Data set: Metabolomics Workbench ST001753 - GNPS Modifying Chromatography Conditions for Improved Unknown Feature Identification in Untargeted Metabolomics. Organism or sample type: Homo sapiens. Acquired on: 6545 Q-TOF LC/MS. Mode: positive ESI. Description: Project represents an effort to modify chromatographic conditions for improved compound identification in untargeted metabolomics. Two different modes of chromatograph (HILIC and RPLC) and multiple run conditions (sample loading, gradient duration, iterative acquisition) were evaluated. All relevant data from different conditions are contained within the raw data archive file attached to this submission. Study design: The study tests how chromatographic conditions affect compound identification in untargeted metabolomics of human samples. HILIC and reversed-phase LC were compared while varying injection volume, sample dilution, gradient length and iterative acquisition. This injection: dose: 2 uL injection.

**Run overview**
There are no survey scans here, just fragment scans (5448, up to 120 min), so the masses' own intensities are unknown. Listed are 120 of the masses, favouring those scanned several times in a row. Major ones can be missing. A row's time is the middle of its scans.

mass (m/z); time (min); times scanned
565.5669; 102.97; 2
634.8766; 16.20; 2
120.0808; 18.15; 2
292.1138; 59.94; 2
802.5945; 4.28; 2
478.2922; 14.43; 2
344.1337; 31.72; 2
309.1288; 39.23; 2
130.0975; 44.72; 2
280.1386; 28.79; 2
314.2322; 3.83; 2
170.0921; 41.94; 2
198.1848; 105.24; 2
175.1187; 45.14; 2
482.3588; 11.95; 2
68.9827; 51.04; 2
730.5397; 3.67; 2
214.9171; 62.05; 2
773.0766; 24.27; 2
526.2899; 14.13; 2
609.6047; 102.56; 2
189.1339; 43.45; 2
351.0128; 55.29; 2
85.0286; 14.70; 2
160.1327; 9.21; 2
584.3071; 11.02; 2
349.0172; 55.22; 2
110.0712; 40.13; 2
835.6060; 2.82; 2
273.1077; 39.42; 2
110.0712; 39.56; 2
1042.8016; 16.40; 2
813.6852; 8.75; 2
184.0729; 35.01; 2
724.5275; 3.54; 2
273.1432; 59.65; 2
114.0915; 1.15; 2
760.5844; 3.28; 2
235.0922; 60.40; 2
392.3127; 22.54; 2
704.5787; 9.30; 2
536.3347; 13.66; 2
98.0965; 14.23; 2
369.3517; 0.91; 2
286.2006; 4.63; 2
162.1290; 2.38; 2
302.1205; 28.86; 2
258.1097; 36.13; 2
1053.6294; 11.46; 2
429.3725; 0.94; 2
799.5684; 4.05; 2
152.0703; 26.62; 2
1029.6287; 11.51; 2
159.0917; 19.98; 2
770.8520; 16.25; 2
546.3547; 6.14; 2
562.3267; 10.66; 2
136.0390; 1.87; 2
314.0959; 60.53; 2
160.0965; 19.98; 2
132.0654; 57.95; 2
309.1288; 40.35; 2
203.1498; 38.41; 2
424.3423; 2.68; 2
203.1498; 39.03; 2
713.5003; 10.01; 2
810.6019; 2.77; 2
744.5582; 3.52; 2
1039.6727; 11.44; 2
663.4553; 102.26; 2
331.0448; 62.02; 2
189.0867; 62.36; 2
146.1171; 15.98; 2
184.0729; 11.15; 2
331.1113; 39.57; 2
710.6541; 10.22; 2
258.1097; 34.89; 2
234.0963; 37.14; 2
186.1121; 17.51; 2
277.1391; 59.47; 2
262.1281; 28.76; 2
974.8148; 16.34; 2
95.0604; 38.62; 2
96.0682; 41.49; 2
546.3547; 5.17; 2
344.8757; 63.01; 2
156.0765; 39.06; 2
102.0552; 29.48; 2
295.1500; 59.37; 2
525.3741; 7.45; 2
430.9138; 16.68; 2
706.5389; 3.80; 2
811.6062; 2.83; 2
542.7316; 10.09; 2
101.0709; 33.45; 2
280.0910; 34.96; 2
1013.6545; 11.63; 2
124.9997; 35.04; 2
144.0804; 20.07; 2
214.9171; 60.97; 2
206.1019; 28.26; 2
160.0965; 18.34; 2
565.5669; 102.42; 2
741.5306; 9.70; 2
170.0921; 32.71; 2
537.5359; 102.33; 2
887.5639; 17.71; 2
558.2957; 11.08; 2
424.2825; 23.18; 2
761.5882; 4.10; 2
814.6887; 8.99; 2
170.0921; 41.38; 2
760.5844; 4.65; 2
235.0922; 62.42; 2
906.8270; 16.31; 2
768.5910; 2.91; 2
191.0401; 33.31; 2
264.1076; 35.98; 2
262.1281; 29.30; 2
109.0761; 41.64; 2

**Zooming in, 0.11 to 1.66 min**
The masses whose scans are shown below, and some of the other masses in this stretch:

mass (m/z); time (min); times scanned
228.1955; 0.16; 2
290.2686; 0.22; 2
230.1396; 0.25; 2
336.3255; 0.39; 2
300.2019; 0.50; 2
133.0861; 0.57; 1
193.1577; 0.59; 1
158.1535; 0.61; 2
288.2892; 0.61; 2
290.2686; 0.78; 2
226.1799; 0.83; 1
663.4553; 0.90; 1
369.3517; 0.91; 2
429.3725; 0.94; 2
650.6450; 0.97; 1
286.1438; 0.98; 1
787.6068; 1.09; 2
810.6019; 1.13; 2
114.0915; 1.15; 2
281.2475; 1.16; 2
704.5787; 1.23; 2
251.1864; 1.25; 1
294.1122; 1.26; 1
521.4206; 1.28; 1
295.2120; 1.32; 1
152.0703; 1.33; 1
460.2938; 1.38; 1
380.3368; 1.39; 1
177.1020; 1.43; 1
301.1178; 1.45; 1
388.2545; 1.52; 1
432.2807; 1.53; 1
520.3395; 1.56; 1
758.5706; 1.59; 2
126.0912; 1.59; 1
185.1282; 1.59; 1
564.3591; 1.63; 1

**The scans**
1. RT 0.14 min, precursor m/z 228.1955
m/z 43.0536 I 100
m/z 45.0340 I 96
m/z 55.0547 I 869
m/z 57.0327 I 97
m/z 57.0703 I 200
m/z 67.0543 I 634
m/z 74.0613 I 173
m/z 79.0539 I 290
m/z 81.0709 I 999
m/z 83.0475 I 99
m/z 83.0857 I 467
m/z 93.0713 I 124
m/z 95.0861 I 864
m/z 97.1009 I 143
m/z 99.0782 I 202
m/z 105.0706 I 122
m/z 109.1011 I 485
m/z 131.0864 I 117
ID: Composition C13H26NO2+; not identified further. (p = 1.00).
Peak assignments:
  43.0536 = C3H7+
  45.0340 = C2H5O+
  55.0547 = C4H7+
  57.0327 = C3H5O+
  57.0703 = C4H9+
  67.0543 = C5H7+
  79.0539 = C6H7+
  83.0857 = C6H11+
  95.0861 = C7H11+
  97.1009 = C7H13+
  105.0706 = C8H9+
  109.1011 = C8H13+

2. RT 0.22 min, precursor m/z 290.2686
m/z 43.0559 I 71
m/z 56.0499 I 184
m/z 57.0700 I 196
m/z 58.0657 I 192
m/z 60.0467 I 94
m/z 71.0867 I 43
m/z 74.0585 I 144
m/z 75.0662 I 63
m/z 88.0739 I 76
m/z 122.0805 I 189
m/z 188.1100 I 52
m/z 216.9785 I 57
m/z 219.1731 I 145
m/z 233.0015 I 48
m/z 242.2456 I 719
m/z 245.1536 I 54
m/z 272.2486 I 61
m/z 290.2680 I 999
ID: Composition C16H36NO3+; not identified further. This scan alone may not settle the call.

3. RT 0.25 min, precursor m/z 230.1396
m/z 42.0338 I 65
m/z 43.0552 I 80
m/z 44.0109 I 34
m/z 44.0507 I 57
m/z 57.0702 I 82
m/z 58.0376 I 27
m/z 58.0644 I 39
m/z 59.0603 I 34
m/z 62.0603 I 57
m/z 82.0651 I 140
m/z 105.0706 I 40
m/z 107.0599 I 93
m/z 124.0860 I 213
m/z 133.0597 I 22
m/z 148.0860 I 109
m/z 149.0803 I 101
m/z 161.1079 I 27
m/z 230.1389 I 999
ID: Composition C12H16N5+; not identified further. (p = 0.92). Class: Diazines. This scan alone may not settle the call.
Peak assignments:
  42.0338 = C2H4N+
  57.0702 = C4H9+
  58.0644 = C3H8N+
  59.0603 = C2H7N2+
  82.0651 = C5H8N+
  105.0706 = C8H9+
  107.0599 = C6H7N2+
  124.0860 = C6H10N3+
  148.0860 = C8H10N3+ (C4H6N2 lost)
  161.1079 = C10H13N2+ (C2H3N3 lost)
  230.1389 = C12H16N5+ precursor

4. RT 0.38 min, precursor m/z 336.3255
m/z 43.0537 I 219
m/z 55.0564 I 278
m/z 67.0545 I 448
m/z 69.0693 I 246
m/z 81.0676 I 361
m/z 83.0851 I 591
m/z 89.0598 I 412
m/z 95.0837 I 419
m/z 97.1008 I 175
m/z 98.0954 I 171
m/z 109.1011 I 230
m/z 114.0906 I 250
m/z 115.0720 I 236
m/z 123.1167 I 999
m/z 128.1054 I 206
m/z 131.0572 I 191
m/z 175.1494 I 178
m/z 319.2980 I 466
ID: Tentatively the lipid FA 22:2 amide (C22H41NO, [M+H]+). (p = 0.57).
Peak assignments:
  43.0537 = C3H7+
  67.0545 = C5H7+
  69.0693 = C5H9+
  83.0851 = C6H11+
  97.1008 = C7H13+
  98.0954 = C6H12N+
  109.1011 = C8H13+
  114.0906 = C6H12NO+
  123.1167 = C9H15+
  319.2980 = C22H39O+ (NH3 lost)

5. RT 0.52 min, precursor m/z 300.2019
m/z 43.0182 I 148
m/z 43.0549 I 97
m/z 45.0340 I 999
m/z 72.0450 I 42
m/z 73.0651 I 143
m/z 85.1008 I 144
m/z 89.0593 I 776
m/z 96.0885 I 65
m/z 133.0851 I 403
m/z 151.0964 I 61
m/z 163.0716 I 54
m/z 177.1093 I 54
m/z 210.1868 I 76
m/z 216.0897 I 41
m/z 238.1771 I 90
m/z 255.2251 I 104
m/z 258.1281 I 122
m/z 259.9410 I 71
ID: [M+NH4]+ of C12H26O7, probably Hexaethylene glycol, OCCOCCOCCOCCOCCOCCO. (p = 0.86).
Peak assignments:
  43.0182 = C2H3O+
  43.0549 = C3H7+
  45.0340 = C2H5O+
  73.0651 = C4H9O+
  85.1008 = C6H13+
  89.0593 = C4H9O2+ (piece *CCOCCO)
  133.0851 = C6H13O3+ (piece *CCOCCOCCO)
  151.0964 = C6H15O4+ (piece *OCCOCCOCCO)
Chance of each structure for C12H26O7 [M+NH4]+:
  Hexaethylene glycol, OCCOCCOCCOCCOCCOCCO 0.86
  not listed 0.14

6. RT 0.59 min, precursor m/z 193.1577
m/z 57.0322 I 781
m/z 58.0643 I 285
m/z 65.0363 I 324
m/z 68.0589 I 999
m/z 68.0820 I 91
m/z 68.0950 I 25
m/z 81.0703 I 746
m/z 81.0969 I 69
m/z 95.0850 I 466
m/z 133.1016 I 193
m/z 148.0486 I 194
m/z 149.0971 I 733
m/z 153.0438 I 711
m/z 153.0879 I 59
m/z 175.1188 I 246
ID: Tentative composition C13H21O+. This spectrum alone may not be enough to confirm it.

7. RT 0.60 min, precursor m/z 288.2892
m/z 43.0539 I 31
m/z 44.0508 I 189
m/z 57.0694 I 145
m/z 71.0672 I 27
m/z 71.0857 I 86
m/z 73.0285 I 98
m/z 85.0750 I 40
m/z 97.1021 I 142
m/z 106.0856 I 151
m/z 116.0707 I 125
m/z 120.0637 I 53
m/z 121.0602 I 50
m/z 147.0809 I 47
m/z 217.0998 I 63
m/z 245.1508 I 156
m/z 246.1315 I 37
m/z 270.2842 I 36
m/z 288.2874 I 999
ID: Tentative composition C17H38NO2+.

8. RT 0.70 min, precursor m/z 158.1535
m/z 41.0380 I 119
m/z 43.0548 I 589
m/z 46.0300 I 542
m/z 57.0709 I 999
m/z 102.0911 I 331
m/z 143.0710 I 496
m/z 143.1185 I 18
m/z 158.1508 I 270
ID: Tentative composition C9H20NO+. This spectrum alone may not be enough to confirm it.

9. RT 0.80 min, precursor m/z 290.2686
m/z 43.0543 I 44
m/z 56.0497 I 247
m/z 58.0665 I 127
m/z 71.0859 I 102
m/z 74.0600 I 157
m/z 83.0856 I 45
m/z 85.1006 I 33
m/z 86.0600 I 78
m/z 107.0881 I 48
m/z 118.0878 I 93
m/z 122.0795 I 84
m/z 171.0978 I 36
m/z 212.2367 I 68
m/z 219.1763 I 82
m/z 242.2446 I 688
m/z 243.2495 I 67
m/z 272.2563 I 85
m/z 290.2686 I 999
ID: Composition C16H36NO3+; not identified further. This scan alone may not settle the call.

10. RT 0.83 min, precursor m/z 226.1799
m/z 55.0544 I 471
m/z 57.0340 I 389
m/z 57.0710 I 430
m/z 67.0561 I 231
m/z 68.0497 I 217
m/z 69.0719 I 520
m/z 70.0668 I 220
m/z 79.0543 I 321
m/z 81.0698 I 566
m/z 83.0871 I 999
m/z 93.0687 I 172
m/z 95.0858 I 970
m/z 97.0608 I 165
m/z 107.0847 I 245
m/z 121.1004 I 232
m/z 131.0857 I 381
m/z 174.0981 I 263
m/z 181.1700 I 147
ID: Composition C13H24NO2+; not identified further. (p = 0.99).
Peak assignments:
  55.0544 = C4H7+
  57.0340 = C3H5O+
  68.0497 = C4H6N+
  79.0543 = C6H7+
  81.0698 = C6H9+
  93.0687 = C7H9+
  95.0858 = C7H11+
  107.0847 = C8H11+
  121.1004 = C9H13+
  131.0857 = C10H11+

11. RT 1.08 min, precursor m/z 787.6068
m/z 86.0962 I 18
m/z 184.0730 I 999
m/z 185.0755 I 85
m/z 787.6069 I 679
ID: Tentative composition C44H85NO8P+. What was isolated is the M+1 isotope of that ion. (p = 0.79)

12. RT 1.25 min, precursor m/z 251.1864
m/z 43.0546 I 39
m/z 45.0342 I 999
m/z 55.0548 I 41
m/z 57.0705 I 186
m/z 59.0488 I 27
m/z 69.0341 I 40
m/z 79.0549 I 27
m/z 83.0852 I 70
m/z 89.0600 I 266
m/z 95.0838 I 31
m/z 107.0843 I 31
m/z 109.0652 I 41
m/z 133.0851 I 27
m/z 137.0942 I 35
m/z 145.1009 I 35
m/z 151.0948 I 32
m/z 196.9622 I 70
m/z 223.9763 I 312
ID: Low-mass fragments fit 89.0600 C4H9O2+, 57.0705 C4H9+, 45.0342 C2H5O+. Commonly read as 89.0600 (polyethylene glycol unit), though other structures fit.

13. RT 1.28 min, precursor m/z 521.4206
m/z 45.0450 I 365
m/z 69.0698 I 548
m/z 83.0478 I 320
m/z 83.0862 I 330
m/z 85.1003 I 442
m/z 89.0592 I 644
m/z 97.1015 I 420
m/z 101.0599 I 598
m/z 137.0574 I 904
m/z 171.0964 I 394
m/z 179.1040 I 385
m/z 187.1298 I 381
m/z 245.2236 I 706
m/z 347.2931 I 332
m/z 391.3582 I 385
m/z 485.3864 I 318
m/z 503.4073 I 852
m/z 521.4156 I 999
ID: Losses from the precursor: H2O to 503.4073. Low-mass fragments fit 101.0599 C5H9O2+, 97.1015 C7H13+, 89.0592 C4H9O2+, 85.1003 C6H13+, 83.0862 C6H11+, 69.0698 C5H9+. Commonly read as 89.0592 (polyethylene glycol unit), though other structures fit.

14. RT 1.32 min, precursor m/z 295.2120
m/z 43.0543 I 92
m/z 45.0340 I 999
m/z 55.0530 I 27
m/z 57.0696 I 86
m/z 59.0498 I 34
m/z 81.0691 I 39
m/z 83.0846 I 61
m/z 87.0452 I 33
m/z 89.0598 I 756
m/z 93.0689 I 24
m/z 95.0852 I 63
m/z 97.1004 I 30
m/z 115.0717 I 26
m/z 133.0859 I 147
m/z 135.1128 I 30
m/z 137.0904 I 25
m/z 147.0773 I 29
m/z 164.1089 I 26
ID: Tentatively 2-[2-[2-[2-(2-butoxyethoxy)ethoxy]ethoxy]ethoxy]ethanol, CCCCOCCOCCOCCOCCOCCO (C14H30O6, [M+H]+). (p = 0.64). Class: Organooxygen compounds.
Peak assignments:
  43.0543 = C3H7+
  45.0340 = C2H5O+
  57.0696 = C4H9+
  83.0846 = C6H11+
  89.0598 = C4H9O2+
  95.0852 = C7H11+
  133.0859 = C6H13O3+
Chance of each structure for C14H30O6 [M+H]+:
  2-[2-[2-[2-(2-butoxyethoxy)ethoxy]ethoxy]ethoxy]ethanol, CCCCOCCOCCOCCOCCOCCO 0.64
  not listed 0.36

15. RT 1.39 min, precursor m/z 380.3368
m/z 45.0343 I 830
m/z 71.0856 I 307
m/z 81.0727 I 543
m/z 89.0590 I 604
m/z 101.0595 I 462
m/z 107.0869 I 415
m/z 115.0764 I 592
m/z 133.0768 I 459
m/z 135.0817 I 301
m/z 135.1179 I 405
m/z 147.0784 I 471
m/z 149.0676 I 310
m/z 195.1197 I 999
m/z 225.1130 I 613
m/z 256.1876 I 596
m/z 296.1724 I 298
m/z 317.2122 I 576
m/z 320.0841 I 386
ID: Tentative composition C20H46NO5+. Some main peaks are unassigned, so the spectrum may be mixed.

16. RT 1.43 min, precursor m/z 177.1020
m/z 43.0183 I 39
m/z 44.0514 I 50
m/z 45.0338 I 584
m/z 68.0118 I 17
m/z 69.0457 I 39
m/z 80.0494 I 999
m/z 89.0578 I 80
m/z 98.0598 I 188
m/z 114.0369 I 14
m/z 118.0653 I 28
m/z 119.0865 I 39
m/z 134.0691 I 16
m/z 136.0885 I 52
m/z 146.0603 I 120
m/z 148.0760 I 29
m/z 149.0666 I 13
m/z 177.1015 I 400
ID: [M+H]+ of C10H12N2O, probably cotinine, CN1C(=O)CCC1c1cccnc1. (p = 0.87). Class: Pyridines and derivatives.
Peak assignments:
  45.0338 = C2H5O+
  80.0494 = C5H6N+ (piece *c1cccnc1)
  98.0598 = C5H8NO+ (piece *C1CCC(=O)N1C)
  146.0603 = C9H8NO+ (CH5N lost)
  177.1015 = C10H13N2O+ precursor
Chance of each structure for C10H12N2O [M+H]+:
  cotinine, CN1C(=O)CCC1c1cccnc1 0.87
  not listed 0.13

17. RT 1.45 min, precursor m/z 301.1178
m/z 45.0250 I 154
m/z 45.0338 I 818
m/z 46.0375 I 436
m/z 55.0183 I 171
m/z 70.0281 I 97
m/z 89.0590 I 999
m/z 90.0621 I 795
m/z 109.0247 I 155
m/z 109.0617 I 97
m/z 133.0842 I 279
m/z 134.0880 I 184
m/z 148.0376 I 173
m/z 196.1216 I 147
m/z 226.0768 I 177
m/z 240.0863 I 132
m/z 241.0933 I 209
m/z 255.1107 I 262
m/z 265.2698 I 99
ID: Tentative composition C16H17N2O4+.

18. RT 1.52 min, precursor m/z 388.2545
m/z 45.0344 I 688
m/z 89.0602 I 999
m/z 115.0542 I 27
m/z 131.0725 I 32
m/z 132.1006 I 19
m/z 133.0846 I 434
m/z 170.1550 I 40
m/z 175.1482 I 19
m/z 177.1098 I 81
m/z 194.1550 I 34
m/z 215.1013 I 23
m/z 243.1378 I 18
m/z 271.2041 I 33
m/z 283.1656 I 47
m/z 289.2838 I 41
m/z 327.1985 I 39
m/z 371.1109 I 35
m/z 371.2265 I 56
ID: Composition C16H38NO9+; not identified further. This scan alone may not settle the call.

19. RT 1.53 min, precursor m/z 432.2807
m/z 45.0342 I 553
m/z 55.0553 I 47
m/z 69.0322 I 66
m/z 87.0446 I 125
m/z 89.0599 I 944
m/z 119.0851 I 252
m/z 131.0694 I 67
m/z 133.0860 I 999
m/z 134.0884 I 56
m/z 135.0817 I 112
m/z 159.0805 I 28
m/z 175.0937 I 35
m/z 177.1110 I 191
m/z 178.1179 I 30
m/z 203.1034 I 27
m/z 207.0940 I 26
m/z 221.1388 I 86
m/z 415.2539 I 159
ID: [M+NH4]+ of C18H38O10, probably Nonaethylene glycol, OCCOCCOCCOCCOCCOCCOCCOCCOCCO. (p = 0.83). Class: Organooxygen compounds.
Peak assignments:
  45.0342 = C2H5O+
  87.0446 = C4H7O2+
  89.0599 = C4H9O2+ (piece *CCOCCO)
  119.0851 = C9H11+
  131.0694 = C6H11O3+
  133.0860 = C6H13O3+ (piece *CCOCCOCCO)
  177.1110 = C8H17O4+ (piece *CCOCCOCCOCCO)
  221.1388 = C10H21O5+ (piece *CCOCCOCCOCCOCCO)
  415.2539 = C18H39O10+ (NH3 lost)
Chance of each structure for C18H38O10 [M+NH4]+:
  Nonaethylene glycol, OCCOCCOCCOCCOCCOCCOCCOCCOCCO 0.83
  not listed 0.17

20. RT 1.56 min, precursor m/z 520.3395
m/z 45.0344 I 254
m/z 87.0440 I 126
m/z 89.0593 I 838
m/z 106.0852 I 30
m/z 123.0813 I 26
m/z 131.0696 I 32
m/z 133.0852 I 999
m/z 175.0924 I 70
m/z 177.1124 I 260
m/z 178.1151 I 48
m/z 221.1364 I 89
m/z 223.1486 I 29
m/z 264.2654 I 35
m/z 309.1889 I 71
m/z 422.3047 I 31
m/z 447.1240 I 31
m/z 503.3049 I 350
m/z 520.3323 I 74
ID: Composition C26H51NO7P+; not identified further. (p = 0.92). Class: Glycerophospholipids. This scan alone may not settle the call.
Peak assignments:
  45.0344 = C2H5O+
  87.0440 = C4H7O2+

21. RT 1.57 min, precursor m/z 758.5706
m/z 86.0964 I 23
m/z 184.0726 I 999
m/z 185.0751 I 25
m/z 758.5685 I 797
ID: Ion C42H81NO8P+, likely [M+H]+ of C42H80NO8P; structure open. (p = 0.94). Class: Glycerophospholipids.
Peak assignments:
  184.0726 = C5H15NO4P+
  758.5685 = C42H81NO8P+ precursor

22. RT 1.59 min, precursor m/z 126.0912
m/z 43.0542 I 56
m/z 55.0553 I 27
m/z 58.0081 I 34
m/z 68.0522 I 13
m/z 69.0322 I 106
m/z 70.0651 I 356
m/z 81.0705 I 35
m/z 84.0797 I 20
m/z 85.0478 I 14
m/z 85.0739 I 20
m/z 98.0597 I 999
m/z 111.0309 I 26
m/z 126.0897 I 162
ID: Composition C7H12NO+; not identified further. May be an in-source fragment. (p = 1.00).
Peak assignments:
  43.0542 = C3H7+ (C4H5NO lost)
  70.0651 = C4H8N+ (C3H4O lost)
  98.0597 = C5H8NO+ (C2H4 lost)
  126.0897 = C7H12NO+ precursor

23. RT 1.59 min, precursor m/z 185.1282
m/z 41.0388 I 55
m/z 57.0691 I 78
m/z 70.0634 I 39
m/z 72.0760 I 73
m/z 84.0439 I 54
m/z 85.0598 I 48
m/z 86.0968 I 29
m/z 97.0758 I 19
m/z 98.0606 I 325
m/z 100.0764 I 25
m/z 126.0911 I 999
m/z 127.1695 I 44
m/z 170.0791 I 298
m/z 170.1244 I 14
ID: Tentatively N-[3-(2-oxopyrrolidin-1-yl)propyl]acetamide, CC(=O)NCCCN1CCCC1=O (C9H16N2O2, [M+H]+). (p = 0.65).
Peak assignments:
  41.0388 = C3H5+
  57.0691 = C4H9+
  84.0439 = C4H6NO+
  98.0606 = C5H8NO+ (C4H9NO lost)
  126.0911 = C7H12NO+ (C2H5NO lost)
Chance of each structure for C9H16N2O2 [M+H]+:
  N-[3-(2-oxopyrrolidin-1-yl)propyl]acetamide, CC(=O)NCCCN1CCCC1=O 0.65
  not listed 0.35

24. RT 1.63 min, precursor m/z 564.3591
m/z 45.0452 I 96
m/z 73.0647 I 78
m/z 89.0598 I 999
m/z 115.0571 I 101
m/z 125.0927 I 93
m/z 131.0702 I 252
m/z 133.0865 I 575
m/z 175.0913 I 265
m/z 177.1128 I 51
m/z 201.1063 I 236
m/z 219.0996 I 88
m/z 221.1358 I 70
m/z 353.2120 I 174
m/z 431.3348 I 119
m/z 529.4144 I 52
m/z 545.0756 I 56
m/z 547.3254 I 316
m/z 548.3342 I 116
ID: [M+NH4]+ of C24H50O13, probably dodecaethylene glycol, OCCOCCOCCOCCOCCOCCOCCOCCOCCOCCOCCOCCO. (p = 0.85). Class: Organooxygen compounds.
Peak assignments:
  73.0647 = C4H9O+
  89.0598 = C4H9O2+ (piece *CCOCCO)
  131.0702 = C6H11O3+
  133.0865 = C6H13O3+ (piece *CCOCCOCCO)
  177.1128 = C8H17O4+ (piece *CCOCCOCCOCCO)
Chance of each structure for C24H50O13 [M+NH4]+:
  dodecaethylene glycol, OCCOCCOCCOCCOCCOCCOCCOCCOCCOCCOCCOCCO 0.85
  OCCOCCOCCOCCOCCOCCCCOCCOCCOCCOCCOCCOO 0.03
  not listed 0.12

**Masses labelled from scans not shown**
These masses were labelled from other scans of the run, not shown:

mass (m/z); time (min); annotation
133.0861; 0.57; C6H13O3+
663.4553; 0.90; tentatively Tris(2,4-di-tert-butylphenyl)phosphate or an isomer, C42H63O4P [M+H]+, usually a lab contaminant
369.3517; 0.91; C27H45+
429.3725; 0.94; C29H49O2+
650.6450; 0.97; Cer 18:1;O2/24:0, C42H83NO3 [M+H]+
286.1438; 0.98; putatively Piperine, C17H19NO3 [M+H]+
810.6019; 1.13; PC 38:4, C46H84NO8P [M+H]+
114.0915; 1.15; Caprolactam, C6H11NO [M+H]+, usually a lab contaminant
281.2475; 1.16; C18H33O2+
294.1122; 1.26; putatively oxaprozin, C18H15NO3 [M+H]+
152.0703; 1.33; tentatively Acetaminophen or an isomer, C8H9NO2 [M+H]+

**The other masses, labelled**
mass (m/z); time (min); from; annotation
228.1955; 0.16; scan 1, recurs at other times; C13H26NO2+ (perhaps background, or a peak's tail)
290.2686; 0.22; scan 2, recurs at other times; probably C16H36NO3+ (perhaps background, or a peak's tail)
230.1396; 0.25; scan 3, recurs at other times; probably C12H16N5+ (perhaps background, or a peak's tail)
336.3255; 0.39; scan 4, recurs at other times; tentatively FA 22:2 amide, C22H41NO [M+H]+, usually a lab contaminant (perhaps background, or a peak's tail)
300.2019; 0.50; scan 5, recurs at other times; likely Hexaethylene glycol, C12H26O7 [M+NH4]+, usually a lab contaminant (perhaps background, or a peak's tail)
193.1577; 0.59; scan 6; tentatively C13H21O+
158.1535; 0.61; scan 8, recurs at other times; tentatively C9H20NO+ (perhaps background, or a peak's tail)
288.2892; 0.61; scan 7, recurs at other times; tentatively C17H38NO2+ (perhaps background, or a peak's tail)
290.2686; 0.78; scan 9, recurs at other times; probably C16H36NO3+ (perhaps background, or a peak's tail)
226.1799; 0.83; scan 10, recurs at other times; C13H24NO2+ (perhaps background, or a peak's tail)
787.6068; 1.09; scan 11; perhaps an isotope peak of C44H85NO8P+
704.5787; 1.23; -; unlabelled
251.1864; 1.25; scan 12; unlabelled
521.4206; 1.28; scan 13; unlabelled
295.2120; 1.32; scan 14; tentatively 2-[2-[2-[2-(2-butoxyethoxy)ethoxy]ethoxy]ethoxy]ethanol, C14H30O6 [M+H]+, usually a lab contaminant
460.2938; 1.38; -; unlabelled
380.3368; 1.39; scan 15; tentatively C20H46NO5+ (the spectrum may be mixed)
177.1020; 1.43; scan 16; likely cotinine, C10H12N2O [M+H]+
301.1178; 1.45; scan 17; tentatively C16H17N2O4+
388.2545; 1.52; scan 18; probably C16H38NO9+
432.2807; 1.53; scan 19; likely Nonaethylene glycol, C18H38O10 [M+NH4]+, usually a lab contaminant
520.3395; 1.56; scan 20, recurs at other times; probably C26H51NO7P+ (perhaps background, or a peak's tail)
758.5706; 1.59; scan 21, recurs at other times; probably C42H80NO8P [M+H]+ (perhaps background, or a peak's tail)
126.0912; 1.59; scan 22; C7H12NO+
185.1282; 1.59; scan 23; tentatively N-[3-(2-oxopyrrolidin-1-yl)propyl]acetamide, C9H16N2O2 [M+H]+
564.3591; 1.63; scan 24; likely dodecaethylene glycol, C24H50O13 [M+NH4]+, usually a lab contaminant